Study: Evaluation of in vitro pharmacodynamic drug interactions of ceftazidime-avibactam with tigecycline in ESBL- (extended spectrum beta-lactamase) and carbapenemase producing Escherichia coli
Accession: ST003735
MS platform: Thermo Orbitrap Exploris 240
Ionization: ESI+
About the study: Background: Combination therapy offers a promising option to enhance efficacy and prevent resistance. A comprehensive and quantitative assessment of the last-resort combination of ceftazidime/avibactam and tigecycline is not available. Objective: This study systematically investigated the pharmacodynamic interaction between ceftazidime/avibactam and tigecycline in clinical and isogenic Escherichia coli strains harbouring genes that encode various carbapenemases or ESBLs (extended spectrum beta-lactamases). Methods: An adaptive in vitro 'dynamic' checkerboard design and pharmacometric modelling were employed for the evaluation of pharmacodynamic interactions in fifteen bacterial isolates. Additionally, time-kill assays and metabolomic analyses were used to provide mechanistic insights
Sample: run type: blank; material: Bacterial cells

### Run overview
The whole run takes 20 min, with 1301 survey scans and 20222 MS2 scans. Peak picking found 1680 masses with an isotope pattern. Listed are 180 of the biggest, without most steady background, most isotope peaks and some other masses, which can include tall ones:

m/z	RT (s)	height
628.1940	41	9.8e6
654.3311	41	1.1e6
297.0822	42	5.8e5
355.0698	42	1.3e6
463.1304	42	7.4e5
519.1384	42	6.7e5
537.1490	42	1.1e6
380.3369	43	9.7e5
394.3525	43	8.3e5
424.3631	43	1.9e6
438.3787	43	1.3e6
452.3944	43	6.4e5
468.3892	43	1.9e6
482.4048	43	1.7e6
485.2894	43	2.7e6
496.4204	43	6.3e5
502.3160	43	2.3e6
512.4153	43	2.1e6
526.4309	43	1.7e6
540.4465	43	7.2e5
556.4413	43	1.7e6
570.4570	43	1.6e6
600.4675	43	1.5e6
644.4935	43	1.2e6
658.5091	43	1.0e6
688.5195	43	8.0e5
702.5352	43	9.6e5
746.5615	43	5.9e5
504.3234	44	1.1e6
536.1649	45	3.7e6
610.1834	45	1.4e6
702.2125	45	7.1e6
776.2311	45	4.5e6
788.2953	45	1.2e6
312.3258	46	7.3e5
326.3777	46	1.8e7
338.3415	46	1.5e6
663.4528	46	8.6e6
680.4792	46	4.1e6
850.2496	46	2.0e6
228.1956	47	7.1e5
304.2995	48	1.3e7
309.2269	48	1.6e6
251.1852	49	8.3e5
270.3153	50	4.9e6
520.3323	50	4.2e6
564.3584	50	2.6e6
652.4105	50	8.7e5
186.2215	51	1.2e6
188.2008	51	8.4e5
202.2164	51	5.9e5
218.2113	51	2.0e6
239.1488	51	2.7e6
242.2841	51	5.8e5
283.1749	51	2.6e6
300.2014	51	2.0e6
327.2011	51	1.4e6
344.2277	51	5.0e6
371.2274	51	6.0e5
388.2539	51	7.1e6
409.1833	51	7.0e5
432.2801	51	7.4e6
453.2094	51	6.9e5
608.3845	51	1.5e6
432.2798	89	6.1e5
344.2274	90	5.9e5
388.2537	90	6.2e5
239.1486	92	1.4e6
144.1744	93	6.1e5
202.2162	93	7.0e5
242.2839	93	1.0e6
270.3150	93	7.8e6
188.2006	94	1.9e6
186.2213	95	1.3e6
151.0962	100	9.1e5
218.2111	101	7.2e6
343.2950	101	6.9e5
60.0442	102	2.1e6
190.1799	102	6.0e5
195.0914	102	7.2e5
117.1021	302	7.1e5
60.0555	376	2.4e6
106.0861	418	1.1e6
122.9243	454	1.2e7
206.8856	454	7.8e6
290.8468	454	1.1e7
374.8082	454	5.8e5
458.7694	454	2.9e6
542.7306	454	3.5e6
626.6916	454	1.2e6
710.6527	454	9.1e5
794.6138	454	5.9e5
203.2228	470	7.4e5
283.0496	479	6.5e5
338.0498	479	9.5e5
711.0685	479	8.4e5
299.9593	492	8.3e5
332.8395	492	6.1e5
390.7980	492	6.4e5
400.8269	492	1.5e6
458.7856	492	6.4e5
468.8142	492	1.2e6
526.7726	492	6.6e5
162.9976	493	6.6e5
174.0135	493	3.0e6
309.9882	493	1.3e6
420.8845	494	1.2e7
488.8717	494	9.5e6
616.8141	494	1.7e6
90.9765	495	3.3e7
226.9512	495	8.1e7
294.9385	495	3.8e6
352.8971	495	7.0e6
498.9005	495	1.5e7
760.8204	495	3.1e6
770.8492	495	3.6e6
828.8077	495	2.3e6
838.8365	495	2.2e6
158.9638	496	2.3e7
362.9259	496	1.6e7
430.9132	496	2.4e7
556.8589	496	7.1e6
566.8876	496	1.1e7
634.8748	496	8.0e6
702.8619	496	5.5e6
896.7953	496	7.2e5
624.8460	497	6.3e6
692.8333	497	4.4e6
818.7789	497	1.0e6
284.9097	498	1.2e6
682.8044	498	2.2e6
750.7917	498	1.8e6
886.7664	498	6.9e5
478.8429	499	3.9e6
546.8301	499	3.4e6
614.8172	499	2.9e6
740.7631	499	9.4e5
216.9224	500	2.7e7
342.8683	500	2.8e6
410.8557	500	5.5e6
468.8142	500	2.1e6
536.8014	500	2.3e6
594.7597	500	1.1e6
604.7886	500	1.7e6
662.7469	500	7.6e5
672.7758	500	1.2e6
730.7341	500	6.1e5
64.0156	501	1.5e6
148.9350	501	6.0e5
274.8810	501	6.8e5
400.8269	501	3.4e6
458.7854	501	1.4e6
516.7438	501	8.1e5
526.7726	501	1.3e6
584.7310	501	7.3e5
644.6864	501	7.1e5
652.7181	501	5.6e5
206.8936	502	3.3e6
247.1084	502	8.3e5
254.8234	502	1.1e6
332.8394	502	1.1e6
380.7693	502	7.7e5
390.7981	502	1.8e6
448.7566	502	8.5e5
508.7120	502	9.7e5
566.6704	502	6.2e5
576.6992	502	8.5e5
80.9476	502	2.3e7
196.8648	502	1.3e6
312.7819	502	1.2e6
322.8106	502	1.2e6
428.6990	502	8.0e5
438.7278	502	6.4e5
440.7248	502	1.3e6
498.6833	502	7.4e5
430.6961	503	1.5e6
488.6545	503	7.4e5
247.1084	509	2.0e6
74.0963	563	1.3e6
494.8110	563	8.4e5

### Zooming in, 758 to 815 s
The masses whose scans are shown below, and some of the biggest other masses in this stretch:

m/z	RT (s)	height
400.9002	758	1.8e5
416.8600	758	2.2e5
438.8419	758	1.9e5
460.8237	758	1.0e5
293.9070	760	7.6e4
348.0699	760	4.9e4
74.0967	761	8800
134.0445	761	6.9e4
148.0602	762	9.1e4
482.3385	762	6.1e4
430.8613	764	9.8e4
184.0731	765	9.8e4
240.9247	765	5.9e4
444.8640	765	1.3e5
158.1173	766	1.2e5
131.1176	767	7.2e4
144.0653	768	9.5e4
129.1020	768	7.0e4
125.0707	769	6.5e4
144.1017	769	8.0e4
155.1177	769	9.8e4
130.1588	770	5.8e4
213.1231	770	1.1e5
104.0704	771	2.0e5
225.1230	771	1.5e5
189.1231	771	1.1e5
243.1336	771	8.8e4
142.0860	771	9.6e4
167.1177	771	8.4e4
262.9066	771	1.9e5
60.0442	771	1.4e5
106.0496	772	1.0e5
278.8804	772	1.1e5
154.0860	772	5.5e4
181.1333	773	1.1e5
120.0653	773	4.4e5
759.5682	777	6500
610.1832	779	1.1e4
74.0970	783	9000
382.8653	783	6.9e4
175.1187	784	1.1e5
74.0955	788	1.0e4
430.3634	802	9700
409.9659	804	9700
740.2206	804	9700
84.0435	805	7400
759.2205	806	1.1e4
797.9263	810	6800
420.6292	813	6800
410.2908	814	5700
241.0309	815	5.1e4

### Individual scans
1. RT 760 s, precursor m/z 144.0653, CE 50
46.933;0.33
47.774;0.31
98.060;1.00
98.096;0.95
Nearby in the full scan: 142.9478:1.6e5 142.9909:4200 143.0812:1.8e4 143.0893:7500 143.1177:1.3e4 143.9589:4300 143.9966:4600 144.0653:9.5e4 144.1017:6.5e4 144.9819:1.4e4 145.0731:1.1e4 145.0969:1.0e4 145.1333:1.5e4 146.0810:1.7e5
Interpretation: C6H10NO3+; most likely C6H9NO3 as [M+H]+. No structure assigned. Some main peaks are unassigned, so the spectrum may be mixed.

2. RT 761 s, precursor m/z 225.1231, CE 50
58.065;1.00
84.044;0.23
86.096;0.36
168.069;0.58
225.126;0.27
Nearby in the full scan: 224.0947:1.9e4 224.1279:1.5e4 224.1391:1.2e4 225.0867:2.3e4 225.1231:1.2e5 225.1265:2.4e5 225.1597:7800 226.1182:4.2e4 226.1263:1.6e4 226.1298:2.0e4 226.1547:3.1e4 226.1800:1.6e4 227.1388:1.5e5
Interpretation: Composition C11H17N2O3+; not identified further. This scan alone may not settle the call. Confidence 0.97. The spectrum may be mixed.
Peak assignments: m/z 58.065 C3H8N+; m/z 84.044 C4H6NO+; m/z 86.096 C5H12N+

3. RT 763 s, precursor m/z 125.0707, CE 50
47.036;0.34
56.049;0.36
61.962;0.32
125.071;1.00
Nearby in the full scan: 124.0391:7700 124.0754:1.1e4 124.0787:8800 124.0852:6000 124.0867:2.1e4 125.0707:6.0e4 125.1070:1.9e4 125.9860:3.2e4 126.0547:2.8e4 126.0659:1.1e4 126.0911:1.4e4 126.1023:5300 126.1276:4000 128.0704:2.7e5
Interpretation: Ion formula probably C6H9N2O+.

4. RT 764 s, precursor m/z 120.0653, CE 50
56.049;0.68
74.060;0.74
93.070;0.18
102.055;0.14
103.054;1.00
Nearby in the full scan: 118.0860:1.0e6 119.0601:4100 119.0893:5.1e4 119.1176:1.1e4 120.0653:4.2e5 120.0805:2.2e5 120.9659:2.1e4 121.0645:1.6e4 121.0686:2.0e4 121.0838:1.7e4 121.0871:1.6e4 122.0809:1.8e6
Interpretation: Composition C4H10NO3+; not identified further. Confidence 1.00. Class: Carboxylic acids and derivatives.
Peak assignments: m/z 56.049 C3H6N+ loss of CH2O2 + H2O; m/z 74.060 C3H8NO+ loss of CH2O2; m/z 102.055 C4H8NO2+ loss of H2O

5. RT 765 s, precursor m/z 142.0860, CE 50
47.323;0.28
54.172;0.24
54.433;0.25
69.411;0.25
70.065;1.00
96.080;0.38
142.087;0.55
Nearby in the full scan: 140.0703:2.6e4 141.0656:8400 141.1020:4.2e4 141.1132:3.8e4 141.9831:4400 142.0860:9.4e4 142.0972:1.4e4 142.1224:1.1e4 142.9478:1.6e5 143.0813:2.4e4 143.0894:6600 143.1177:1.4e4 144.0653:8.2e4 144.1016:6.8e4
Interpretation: Composition C7H12NO2+; not identified further. Confidence 1.00.
Peak assignments: m/z 70.065 C4H8N+ loss of C3H4O2; m/z 96.080 C6H10N+ loss of CH2O2; m/z 142.087 C7H12NO2+ (precursor)
Candidates for C7H11NO2 [M+H]+, with the chance of each: CC1OC(=O)C2CCCN12 0.14; other 0.86

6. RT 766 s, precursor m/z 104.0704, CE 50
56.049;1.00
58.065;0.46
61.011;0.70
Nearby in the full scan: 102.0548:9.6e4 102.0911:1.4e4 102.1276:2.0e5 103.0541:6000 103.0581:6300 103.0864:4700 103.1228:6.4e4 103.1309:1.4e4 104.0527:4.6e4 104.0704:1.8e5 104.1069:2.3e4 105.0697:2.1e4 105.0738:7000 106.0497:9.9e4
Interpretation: C4H10NO2+; most likely C4H9NO2 as [M+H]+. No structure assigned. Confidence 0.85.
Peak assignments: m/z 56.049 C3H6N+ loss of CH4O2; m/z 58.065 C3H8N+ loss of CH2O2
Candidates for C4H9NO2 [M+H]+, with the chance of each: (3-aminooxetan-3-yl)methanol, NC1(CO)COC1 0.11; other 0.89

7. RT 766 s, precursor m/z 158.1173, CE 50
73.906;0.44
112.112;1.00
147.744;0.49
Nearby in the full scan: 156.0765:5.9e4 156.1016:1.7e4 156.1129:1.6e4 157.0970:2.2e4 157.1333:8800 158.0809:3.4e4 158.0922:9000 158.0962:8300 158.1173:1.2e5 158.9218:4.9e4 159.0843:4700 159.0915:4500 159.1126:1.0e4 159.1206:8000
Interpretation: Composition C8H16NO2+; not identified further. Confidence 0.97. Class: Carboxylic acids and derivatives. This scan alone may not settle the call.
Peak assignments: m/z 112.112 C7H14N+ loss of CH2O2

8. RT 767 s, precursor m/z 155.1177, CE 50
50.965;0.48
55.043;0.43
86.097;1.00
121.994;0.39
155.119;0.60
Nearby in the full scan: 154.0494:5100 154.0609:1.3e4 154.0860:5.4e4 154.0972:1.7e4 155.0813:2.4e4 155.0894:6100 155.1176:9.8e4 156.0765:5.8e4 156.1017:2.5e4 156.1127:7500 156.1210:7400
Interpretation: Ion formula probably C8H15N2O+.

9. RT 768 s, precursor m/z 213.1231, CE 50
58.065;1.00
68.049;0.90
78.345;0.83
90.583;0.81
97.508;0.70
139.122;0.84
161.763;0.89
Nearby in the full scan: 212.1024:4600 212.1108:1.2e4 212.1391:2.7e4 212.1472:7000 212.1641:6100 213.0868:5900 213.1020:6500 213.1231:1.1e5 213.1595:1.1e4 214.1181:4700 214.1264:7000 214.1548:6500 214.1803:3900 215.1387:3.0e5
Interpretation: Ion formula probably C10H17N2O3+. Some main peaks are unassigned, so the spectrum may be mixed.

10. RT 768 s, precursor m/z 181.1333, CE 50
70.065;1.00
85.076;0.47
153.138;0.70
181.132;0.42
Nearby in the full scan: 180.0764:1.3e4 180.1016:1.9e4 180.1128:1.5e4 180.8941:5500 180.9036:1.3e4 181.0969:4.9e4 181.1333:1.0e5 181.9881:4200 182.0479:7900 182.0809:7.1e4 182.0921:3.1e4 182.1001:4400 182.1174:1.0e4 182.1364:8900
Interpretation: C10H17N2O+; most likely C10H16N2O as [M+H]+. No structure assigned. Confidence 0.77.
Peak assignments: m/z 70.065 C4H8N+; m/z 85.076 C4H9N2+ loss of C6H8O; m/z 153.138 C9H17N2+ loss of CO; m/z 181.132 C10H17N2O+ (precursor)
Candidates for C10H16N2O [M+H]+, with the chance of each: Smipine, O=CN1CCCCC1C1=NCCC1 0.26; 2-(3,4-dihydro-2H-pyrrol-4-yl)piperidine-1-carbaldehyde, O=CN1CCCCC1C1C=NCC1 0.05; other 0.69

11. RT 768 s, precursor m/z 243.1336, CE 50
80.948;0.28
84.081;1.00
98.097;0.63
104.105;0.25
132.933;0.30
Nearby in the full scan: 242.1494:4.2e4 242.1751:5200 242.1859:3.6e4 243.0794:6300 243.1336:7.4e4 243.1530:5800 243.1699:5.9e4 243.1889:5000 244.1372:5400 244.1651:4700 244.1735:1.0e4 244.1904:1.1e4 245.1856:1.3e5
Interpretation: Ion formula probably C11H19N2O4+. Confidence 0.72. Class: Carboxylic acids and derivatives. The spectrum may be mixed.
Peak assignments: m/z 84.081 C5H10N+; m/z 98.097 C6H12N+

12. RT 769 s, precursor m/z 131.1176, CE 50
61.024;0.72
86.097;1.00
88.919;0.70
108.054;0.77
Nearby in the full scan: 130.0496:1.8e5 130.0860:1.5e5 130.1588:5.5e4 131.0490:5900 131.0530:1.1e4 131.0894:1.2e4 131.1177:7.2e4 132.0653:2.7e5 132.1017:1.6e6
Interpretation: C6H15N2O+; most likely C6H14N2O as [M+H]+. No structure assigned. Some main peaks are unassigned, so the spectrum may be mixed.

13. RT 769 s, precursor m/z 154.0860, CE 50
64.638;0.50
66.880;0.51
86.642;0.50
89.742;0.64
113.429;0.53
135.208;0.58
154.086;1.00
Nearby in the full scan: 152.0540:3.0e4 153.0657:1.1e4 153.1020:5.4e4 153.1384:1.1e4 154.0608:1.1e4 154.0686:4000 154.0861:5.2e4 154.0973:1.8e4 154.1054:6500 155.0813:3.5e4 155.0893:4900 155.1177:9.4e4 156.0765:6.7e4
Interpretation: Composition C8H12NO2+; not identified further. This scan alone may not settle the call. Some main peaks are unassigned, so the spectrum may be mixed.

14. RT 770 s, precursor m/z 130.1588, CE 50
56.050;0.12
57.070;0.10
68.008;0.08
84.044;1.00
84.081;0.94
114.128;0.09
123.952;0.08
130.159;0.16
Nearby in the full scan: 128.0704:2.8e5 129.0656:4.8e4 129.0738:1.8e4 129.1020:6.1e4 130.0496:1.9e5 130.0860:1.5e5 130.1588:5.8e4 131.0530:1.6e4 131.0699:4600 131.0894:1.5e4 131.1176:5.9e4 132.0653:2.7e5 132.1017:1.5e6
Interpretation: Ion formula probably C8H20N+. The call may need more than this one scan. Some main peaks are unassigned, so the spectrum may be mixed. The spectrum may be mixed.

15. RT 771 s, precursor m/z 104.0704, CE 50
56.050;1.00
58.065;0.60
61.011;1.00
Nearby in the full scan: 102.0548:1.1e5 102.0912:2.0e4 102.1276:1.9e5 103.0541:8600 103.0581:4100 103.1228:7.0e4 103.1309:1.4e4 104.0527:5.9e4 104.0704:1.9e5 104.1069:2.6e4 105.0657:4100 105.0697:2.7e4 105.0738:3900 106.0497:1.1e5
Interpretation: C4H10NO2+; most likely C4H9NO2 as [M+H]+. No structure assigned. Confidence 0.85.
Peak assignments: m/z 56.050 C3H6N+ loss of CH4O2; m/z 58.065 C3H8N+ loss of CH2O2
Candidates for C4H9NO2 [M+H]+, with the chance of each: (3-aminooxetan-3-yl)methanol, NC1(CO)COC1 0.11; other 0.89

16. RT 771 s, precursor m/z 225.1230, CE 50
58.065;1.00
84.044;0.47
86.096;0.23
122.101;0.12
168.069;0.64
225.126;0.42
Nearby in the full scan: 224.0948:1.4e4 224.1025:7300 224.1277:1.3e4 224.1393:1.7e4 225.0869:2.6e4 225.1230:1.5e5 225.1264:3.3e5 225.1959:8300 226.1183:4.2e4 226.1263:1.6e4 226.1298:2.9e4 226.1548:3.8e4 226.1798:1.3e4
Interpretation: Composition C11H17N2O3+; not identified further. This scan alone may not settle the call. Confidence 0.97. The spectrum may be mixed.
Peak assignments: m/z 58.065 C3H8N+; m/z 84.044 C4H6NO+; m/z 86.096 C5H12N+

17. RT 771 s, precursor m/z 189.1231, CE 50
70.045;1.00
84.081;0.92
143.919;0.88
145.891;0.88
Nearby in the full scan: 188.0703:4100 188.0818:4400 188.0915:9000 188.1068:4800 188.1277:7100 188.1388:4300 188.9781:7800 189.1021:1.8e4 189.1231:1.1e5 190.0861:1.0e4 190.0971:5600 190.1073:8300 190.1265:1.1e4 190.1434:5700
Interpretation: Ion formula probably C8H17N2O3+. Some main peaks are unassigned, so the spectrum may be mixed.

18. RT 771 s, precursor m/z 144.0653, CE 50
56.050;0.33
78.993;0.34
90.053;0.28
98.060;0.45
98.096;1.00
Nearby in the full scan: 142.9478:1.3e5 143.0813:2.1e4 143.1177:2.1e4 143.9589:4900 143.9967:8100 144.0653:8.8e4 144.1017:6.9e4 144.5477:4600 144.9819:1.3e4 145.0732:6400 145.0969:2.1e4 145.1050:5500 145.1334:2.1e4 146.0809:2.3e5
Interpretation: Ion formula probably C6H10NO3+. Some main peaks are unassigned, so the spectrum may be mixed.

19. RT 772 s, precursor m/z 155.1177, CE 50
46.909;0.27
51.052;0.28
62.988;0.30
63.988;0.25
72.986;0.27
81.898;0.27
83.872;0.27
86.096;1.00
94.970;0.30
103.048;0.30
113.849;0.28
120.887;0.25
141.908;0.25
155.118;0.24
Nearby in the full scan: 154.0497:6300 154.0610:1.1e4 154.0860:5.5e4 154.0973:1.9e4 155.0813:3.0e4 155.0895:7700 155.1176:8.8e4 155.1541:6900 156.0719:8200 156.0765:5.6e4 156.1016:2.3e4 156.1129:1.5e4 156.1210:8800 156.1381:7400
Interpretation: Composition C8H15N2O+; not identified further. This scan alone may not settle the call. Some main peaks are unassigned, so the spectrum may be mixed.

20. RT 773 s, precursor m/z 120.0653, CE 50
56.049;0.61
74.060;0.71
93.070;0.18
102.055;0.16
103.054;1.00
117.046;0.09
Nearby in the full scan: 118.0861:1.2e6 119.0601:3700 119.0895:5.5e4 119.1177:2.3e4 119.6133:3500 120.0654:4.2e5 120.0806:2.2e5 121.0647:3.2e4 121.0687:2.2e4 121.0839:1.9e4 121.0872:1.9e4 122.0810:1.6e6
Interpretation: Composition C4H10NO3+; not identified further. Confidence 1.00. Class: Carboxylic acids and derivatives.
Peak assignments: m/z 56.049 C3H6N+ loss of CH2O2 + H2O; m/z 74.060 C3H8NO+ loss of CH2O2; m/z 102.055 C4H8NO2+ loss of H2O

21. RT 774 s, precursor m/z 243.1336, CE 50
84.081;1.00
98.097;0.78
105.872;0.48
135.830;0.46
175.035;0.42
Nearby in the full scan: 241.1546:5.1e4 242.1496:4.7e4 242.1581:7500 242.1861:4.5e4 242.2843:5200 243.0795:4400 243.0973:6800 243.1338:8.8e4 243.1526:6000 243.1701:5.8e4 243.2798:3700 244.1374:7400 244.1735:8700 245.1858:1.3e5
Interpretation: Ion formula probably C11H19N2O4+. Confidence 0.83. Class: Carboxylic acids and derivatives.
Peak assignments: m/z 84.081 C5H10N+; m/z 98.097 C6H12N+

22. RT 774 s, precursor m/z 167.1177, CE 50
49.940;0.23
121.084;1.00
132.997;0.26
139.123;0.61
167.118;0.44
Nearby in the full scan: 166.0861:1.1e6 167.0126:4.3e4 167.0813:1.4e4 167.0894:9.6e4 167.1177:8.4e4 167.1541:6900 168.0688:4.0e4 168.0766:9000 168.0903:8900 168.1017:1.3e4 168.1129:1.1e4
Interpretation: Composition C9H15N2O+; not identified further. May be an in-source fragment. Some main peaks are unassigned, so the spectrum may be mixed. The spectrum may be mixed.

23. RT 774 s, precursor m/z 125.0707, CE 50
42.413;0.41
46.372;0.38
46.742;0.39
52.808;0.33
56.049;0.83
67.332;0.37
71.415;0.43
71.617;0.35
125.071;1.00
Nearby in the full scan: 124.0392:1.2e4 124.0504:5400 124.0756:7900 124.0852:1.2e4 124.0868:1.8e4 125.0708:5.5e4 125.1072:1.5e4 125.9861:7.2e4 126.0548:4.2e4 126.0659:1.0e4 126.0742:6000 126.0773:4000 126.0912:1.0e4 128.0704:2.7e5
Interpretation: Composition C6H9N2O+; not identified further. This scan alone may not settle the call. Some main peaks are unassigned, so the spectrum may be mixed.

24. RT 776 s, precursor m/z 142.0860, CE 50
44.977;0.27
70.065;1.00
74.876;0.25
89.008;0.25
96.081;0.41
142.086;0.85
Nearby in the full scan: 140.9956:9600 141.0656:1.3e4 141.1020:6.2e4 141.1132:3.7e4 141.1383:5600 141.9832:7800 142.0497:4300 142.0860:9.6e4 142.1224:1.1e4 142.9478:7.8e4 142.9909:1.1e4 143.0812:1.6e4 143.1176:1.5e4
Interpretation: Composition C7H12NO2+; not identified further. Confidence 0.99.
Peak assignments: m/z 70.065 C4H8N+ loss of C3H4O2; m/z 96.081 C6H10N+ loss of CH2O2; m/z 142.086 C7H12NO2+ (precursor)

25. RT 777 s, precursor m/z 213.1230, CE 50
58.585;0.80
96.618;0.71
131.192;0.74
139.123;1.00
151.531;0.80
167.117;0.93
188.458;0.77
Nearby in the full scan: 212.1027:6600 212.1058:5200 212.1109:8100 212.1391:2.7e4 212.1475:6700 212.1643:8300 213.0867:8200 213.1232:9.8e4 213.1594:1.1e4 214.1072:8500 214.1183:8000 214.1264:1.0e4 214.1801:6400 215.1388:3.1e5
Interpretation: Composition C10H17N2O3+; not identified further. Some main peaks are unassigned, so the spectrum may be mixed.

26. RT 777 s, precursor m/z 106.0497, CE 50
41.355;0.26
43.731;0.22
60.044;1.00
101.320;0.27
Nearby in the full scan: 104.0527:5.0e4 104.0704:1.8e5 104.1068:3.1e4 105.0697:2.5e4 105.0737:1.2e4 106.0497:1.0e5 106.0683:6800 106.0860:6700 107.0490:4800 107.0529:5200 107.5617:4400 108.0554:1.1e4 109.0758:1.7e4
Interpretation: [M+H]+ of C3H7NO3; best candidate, uncertain: SERINE, NC(CO)C(=O)O. Confidence 0.70. Class: Carboxylic acids and derivatives. This scan alone may not settle the call.
Peak assignments: m/z 60.044 C2H6NO+ loss of CH2O2
Candidates for C3H7NO3 [M+H]+, with the chance of each: SERINE, NC(CO)C(=O)O 0.70; other 0.30

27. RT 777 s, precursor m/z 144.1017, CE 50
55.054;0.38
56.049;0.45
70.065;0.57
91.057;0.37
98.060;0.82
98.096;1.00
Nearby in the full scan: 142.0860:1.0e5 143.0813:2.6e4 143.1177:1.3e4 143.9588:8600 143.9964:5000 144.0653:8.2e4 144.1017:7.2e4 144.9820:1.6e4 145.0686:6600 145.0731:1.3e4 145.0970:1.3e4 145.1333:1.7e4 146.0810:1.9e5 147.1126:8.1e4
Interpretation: Composition C7H14NO2+; not identified further. Confidence 1.00.
Peak assignments: m/z 55.054 C4H7+ loss of C3H7NO2; m/z 56.049 C3H6N+ loss of C4H8O2; m/z 70.065 C4H8N+ loss of C3H6O2; m/z 98.060 C5H8NO+ loss of C2H6O; m/z 98.096 C6H12N+ loss of CH2O2

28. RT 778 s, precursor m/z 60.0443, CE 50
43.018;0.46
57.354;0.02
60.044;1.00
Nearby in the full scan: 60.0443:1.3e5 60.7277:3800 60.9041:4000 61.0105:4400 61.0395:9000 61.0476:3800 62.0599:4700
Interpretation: Composition C2H6NO+; not identified further. Confidence 0.98. Class: Carboximidic acids and derivatives. This scan alone may not settle the call.
Peak assignments: m/z 43.018 C2H3O+ loss of NH3; m/z 60.044 C2H6NO+ (precursor)

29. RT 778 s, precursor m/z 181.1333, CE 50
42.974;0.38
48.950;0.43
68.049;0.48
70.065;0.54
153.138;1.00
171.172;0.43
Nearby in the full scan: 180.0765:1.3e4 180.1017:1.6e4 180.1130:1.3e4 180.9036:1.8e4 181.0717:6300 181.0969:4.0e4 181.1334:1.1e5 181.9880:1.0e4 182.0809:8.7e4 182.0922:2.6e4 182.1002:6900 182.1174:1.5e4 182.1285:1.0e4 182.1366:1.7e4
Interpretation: Composition C10H17N2O+; not identified further. Confidence 0.98.
Peak assignments: m/z 68.049 C4H6N+; m/z 70.065 C4H8N+; m/z 153.138 C9H17N2+ loss of CO

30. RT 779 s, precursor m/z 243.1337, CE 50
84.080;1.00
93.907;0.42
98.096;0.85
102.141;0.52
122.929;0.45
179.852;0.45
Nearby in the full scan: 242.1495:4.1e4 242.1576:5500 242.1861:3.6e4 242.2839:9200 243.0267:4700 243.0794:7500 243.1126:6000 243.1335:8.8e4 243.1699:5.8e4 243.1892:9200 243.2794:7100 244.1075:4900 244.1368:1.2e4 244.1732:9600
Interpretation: Ion formula probably C11H19N2O4+. Confidence 0.59. The spectrum may be mixed.
Peak assignments: m/z 84.080 C5H10N+; m/z 98.096 C6H12N+

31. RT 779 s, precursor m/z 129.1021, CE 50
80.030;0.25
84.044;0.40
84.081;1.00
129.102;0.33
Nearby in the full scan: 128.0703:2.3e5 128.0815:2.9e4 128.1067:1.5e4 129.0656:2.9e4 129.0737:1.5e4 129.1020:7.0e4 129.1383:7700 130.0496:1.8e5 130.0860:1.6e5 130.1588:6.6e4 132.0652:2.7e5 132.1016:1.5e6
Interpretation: C6H13N2O+; most likely C6H12N2O as [M+H]+. No structure assigned. Confidence 0.84. Class: Carboxylic acids and derivatives.
Peak assignments: m/z 84.044 C4H6NO+ loss of C2H7N; m/z 84.081 C5H10N+ loss of CH3NO; m/z 129.102 C6H13N2O+ (precursor)
Candidates for C6H12N2O [M+H]+, with the chance of each: NC1CCCCNC1=O 0.25; other 0.75

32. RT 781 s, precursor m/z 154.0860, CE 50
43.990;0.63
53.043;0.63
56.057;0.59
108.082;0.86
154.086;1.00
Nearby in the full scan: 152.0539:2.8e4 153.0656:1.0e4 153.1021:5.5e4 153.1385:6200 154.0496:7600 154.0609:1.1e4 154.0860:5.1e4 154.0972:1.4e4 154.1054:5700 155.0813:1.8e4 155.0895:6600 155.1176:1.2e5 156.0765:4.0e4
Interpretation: Composition C8H12NO2+; not identified further. Confidence 0.98.
Peak assignments: m/z 108.082 C7H10N+ loss of CH2O2; m/z 154.086 C8H12NO2+ (precursor)

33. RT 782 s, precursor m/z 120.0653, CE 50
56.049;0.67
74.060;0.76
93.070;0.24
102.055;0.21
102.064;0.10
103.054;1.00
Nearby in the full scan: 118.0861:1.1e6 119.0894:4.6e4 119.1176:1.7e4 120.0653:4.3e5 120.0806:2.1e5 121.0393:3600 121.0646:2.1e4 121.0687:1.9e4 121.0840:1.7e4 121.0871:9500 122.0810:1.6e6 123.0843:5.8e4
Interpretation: Composition C4H10NO3+; not identified further. Confidence 1.00. Class: Carboxylic acids and derivatives.
Peak assignments: m/z 56.049 C3H6N+ loss of CH2O2 + H2O; m/z 74.060 C3H8NO+ loss of CH2O2; m/z 102.055 C4H8NO2+ loss of H2O

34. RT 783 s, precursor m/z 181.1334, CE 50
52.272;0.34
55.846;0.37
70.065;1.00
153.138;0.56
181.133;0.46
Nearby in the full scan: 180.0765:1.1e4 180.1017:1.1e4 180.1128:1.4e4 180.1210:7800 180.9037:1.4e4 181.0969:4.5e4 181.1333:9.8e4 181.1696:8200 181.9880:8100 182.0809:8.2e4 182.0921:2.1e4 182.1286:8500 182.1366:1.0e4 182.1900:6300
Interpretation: Composition C10H17N2O+; not identified further. Confidence 1.00.
Peak assignments: m/z 70.065 C4H8N+; m/z 153.138 C9H17N2+ loss of CO; m/z 181.133 C10H17N2O+ (precursor)

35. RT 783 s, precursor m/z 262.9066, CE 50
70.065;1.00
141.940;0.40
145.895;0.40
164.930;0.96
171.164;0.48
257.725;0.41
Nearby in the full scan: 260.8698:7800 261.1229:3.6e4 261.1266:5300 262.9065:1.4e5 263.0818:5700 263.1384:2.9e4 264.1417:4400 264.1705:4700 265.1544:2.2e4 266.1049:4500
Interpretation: Likely inorganic or metal-containing ion. Confidence 0.65.

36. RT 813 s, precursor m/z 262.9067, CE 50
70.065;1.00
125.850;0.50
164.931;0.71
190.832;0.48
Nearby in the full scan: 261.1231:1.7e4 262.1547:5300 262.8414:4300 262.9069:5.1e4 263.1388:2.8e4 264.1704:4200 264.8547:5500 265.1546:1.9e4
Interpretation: Likely inorganic or metal-containing ion. Confidence 0.65.

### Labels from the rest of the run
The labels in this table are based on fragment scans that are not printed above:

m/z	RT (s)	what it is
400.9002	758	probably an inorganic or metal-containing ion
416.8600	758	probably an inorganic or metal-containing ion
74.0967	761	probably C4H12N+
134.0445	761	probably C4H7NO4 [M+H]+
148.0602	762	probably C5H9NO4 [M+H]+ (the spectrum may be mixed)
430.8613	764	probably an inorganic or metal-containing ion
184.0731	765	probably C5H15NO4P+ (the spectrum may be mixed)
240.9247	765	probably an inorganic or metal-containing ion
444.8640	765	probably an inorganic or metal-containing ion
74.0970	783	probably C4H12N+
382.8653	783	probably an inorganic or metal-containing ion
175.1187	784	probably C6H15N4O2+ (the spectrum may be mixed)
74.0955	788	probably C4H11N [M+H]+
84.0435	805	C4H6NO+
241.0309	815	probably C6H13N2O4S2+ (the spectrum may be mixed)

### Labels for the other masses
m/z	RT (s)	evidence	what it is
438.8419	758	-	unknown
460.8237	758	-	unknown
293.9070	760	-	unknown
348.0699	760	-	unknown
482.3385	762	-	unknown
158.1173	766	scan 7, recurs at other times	probably C8H16NO2+ (perhaps background, or a peak's tail)
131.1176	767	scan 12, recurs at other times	probably C6H14N2O [M+H]+ (the spectrum may be mixed) (perhaps background, or a peak's tail)
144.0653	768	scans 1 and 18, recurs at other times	probably C6H9NO3 [M+H]+ (the spectrum may be mixed) (perhaps background, or a peak's tail)
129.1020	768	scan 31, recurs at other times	probably C6H12N2O [M+H]+ (perhaps background, or a peak's tail)
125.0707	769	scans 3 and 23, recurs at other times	tentatively C6H9N2O+ (perhaps background, or a peak's tail)
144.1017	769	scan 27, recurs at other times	C7H14NO2+ (perhaps background, or a peak's tail)
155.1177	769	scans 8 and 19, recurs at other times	tentatively C8H15N2O+ (perhaps background, or a peak's tail)
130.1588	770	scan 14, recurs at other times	tentatively C8H20N+ (the spectrum may be mixed) (perhaps background, or a peak's tail)
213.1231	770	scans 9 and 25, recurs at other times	tentatively C10H17N2O3+ (the spectrum may be mixed) (perhaps background, or a peak's tail)
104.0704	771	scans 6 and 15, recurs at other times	probably C4H9NO2 [M+H]+ (perhaps background, or a peak's tail)
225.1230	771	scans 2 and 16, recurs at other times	probably C11H17N2O3+ (the spectrum may be mixed) (perhaps background, or a peak's tail)
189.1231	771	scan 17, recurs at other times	tentatively C8H17N2O3+ (the spectrum may be mixed) (perhaps background, or a peak's tail)
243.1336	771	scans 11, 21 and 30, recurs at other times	tentatively C11H19N2O4+ (the spectrum may be mixed) (perhaps background, or a peak's tail)
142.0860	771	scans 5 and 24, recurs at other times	C7H12NO2+ (perhaps background, or a peak's tail)
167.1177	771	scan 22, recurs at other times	probably C9H15N2O+ (the spectrum may be mixed) (perhaps background, or a peak's tail)
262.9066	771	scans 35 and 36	probably an inorganic or metal-containing ion
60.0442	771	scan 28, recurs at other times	probably C2H6NO+ (perhaps background, or a peak's tail)
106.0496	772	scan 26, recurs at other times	tentatively SERINE, C3H7NO3 [M+H]+ (perhaps background, or a peak's tail)
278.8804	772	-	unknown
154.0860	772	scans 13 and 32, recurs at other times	probably C8H12NO2+ (the spectrum may be mixed) (perhaps background, or a peak's tail)
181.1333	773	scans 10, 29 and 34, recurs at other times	probably C10H16N2O [M+H]+ (perhaps background, or a peak's tail)
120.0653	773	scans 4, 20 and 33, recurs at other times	C4H10NO3+ (perhaps background, or a peak's tail)
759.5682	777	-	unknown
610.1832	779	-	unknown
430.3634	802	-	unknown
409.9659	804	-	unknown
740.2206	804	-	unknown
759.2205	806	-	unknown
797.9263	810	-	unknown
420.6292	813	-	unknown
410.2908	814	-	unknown